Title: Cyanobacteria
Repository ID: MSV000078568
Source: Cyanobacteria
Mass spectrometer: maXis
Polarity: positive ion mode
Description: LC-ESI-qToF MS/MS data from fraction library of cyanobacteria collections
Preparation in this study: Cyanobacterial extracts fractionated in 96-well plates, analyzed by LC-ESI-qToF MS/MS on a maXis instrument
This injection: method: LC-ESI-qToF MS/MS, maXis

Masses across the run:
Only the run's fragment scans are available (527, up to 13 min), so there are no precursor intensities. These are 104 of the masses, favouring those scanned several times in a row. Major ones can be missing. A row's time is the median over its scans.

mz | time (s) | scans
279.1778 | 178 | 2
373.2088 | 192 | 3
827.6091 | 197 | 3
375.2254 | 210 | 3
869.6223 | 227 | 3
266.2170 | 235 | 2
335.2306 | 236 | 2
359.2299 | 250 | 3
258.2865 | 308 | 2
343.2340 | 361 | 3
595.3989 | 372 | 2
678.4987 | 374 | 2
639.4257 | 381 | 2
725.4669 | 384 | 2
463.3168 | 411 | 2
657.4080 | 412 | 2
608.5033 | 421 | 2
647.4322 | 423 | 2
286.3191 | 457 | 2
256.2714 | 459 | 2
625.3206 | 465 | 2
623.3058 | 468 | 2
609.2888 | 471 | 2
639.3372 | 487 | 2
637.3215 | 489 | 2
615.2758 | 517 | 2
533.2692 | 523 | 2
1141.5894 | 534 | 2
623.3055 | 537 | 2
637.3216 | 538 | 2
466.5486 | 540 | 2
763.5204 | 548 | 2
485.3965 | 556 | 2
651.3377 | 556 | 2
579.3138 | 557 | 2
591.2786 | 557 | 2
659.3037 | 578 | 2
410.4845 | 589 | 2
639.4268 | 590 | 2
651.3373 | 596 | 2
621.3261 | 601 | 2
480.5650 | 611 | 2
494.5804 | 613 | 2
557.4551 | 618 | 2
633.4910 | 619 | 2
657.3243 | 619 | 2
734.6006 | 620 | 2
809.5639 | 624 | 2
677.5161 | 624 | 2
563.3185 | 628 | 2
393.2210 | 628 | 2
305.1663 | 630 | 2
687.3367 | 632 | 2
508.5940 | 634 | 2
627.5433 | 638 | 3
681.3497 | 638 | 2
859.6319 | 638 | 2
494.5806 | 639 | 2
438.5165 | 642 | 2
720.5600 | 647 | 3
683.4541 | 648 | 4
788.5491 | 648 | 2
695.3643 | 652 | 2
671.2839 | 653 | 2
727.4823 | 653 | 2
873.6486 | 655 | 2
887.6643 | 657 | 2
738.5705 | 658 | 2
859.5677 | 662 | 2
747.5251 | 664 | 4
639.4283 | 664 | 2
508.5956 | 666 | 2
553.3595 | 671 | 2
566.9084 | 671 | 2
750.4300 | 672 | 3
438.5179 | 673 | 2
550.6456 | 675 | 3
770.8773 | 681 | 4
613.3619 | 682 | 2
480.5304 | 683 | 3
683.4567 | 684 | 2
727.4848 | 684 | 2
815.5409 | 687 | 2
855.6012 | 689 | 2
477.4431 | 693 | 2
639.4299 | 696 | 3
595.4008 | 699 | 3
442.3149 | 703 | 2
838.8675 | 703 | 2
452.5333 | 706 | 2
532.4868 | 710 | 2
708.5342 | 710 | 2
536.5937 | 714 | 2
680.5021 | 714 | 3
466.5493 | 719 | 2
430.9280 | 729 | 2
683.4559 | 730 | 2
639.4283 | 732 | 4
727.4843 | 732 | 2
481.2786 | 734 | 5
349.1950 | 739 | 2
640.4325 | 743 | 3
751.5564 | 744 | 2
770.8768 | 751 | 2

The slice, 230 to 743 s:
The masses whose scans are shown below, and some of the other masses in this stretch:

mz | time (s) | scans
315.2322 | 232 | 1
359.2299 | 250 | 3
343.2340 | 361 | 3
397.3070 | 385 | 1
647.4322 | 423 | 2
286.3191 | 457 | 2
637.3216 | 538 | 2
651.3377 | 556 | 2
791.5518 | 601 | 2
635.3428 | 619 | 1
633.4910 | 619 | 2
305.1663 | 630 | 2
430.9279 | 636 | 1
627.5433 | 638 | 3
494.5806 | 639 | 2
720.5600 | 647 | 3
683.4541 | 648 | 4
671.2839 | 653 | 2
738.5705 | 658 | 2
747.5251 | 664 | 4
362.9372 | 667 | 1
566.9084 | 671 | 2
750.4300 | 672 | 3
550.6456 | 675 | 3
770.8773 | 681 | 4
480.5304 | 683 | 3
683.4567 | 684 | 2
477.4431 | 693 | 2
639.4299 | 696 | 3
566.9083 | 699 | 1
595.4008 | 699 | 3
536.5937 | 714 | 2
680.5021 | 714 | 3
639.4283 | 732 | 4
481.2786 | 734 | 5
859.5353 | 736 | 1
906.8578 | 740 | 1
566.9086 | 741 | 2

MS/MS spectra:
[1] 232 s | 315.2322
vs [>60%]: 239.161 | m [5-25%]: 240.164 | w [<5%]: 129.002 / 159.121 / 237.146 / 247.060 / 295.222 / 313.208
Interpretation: Best ion formula, uncertain: C21H31O2+. A better scan would help confirm this. Some main peaks are unassigned, so the spectrum may be mixed.

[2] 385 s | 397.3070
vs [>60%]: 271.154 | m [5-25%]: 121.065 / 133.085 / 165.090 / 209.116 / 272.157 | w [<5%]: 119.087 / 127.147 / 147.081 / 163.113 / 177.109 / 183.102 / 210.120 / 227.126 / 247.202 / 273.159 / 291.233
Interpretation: Best ion formula, uncertain: C27H41O2+. A better scan would help confirm this. Some main peaks are unassigned, so the spectrum may be mixed.

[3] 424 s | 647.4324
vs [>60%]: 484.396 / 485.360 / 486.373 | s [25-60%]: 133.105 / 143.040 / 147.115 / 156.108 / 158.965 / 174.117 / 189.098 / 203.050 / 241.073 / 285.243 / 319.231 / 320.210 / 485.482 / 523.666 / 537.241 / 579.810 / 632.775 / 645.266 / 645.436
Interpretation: Best ion formula, uncertain: C32H64NaO11+. Another ion of the same compound would help confirm this.

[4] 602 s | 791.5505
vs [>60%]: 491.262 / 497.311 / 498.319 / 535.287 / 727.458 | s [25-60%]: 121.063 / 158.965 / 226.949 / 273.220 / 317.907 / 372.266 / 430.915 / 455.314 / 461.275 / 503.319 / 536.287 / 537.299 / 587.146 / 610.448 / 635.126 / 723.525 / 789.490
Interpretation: Best ion formula, uncertain: C44H81NaO8P+. Another ion of the same compound would help confirm this.

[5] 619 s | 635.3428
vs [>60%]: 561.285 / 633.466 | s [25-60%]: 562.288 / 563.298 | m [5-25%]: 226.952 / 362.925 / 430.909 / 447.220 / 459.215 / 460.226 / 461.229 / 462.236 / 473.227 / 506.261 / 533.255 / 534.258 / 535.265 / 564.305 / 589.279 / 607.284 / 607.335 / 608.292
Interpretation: Best ion formula, uncertain: C30H47N6O9+. This spectrum alone may not be enough to confirm it.

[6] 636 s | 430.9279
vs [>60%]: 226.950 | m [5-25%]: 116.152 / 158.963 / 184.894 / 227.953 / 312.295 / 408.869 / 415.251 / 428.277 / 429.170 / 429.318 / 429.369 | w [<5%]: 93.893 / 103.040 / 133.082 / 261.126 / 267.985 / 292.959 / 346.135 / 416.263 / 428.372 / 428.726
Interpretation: Likely inorganic or metal-containing ion. A better scan would help confirm this.

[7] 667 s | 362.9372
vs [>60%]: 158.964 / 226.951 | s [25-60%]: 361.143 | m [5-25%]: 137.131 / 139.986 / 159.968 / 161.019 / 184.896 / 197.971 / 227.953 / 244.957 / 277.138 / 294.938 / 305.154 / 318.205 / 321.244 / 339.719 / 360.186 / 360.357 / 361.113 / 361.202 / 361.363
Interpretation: Likely inorganic or metal-containing ion. A better scan would help confirm this.

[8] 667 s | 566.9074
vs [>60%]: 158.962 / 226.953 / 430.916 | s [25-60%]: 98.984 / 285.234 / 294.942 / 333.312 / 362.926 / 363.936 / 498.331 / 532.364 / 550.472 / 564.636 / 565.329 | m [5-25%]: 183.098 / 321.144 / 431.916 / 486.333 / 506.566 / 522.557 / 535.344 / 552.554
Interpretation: Likely inorganic or metal-containing ion. A better scan would help confirm this.

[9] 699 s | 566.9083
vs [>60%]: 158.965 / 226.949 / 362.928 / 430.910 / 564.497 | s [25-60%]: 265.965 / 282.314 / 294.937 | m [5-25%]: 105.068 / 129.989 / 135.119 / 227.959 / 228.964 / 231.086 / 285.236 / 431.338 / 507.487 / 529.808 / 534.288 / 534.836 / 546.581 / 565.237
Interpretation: Likely inorganic or metal-containing ion. A better scan would help confirm this.

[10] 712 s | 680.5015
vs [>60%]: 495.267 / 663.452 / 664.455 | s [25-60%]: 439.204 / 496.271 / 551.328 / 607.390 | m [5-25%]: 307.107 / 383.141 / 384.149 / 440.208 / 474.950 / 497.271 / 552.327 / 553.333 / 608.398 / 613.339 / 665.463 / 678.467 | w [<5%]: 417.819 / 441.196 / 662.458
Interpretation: Likely inorganic or metal-containing ion. A better scan would help confirm this.

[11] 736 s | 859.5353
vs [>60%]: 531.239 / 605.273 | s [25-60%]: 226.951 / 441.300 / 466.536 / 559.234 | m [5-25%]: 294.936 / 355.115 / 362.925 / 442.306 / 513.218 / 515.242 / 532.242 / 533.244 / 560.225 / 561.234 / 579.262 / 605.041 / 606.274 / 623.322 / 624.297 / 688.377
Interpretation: Tentatively the lipid PI 36:4 (C45H79O13P, [M+H]+).
Annotated peaks:
623.322 C29H52O12P+
605.273 C28H46O12P+
579.262 C26H44O12P+
515.242 C25H40O9P+

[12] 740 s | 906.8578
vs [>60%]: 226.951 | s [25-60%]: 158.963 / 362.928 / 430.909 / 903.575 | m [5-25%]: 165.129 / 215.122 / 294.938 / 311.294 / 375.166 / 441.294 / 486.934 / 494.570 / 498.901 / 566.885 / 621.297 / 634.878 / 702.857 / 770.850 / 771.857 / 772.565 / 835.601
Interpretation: Best ion formula, uncertain: C57H112NO6+. A better scan would help confirm this. Some main peaks are unassigned, so the spectrum may be mixed.

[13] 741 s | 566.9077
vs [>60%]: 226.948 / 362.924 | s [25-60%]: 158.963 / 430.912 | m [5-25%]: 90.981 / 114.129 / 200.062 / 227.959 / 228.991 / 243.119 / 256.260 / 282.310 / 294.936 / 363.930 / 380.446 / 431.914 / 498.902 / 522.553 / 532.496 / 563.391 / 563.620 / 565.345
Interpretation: Likely inorganic or metal-containing ion. A better scan would help confirm this.

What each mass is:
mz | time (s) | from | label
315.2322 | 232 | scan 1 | tentatively C21H31O2+ (the spectrum may be mixed)
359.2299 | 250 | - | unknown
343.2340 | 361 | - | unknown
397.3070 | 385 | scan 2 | tentatively C27H41O2+ (the spectrum may be mixed)
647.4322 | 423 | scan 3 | tentatively C32H64NaO11+
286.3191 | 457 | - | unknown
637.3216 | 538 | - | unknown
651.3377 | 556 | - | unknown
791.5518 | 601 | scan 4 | tentatively C44H81NaO8P+
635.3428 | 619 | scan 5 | tentatively C30H47N6O9+
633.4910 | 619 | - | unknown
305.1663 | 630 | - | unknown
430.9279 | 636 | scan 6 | probably an inorganic or metal-containing ion
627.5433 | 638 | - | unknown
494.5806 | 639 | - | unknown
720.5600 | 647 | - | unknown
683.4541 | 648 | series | probably a PEG-type polymer or detergent, in a series 44.026 Da apart in neutral mass
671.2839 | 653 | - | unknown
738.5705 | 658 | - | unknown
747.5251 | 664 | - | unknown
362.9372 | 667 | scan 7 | probably an inorganic or metal-containing ion
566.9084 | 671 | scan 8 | probably an inorganic or metal-containing ion
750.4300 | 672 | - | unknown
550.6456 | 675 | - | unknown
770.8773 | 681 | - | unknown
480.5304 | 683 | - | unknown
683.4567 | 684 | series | probably a PEG-type polymer or detergent, in a series 44.026 Da apart in neutral mass
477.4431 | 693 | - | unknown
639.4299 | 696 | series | probably a PEG-type polymer or detergent, in a series 44.026 Da apart in neutral mass
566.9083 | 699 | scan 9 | probably an inorganic or metal-containing ion
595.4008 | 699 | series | probably a PEG-type polymer or detergent, in a series 44.026 Da apart in neutral mass
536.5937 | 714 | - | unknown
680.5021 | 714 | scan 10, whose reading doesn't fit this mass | unknown
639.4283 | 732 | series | probably a PEG-type polymer or detergent, in a series 44.026 Da apart in neutral mass
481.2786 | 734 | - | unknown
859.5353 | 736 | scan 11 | tentatively PI 36:4, C45H79O13P [M+H]+
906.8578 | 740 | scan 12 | tentatively C57H112NO6+ (the spectrum may be mixed)
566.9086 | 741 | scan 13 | probably an inorganic or metal-containing ion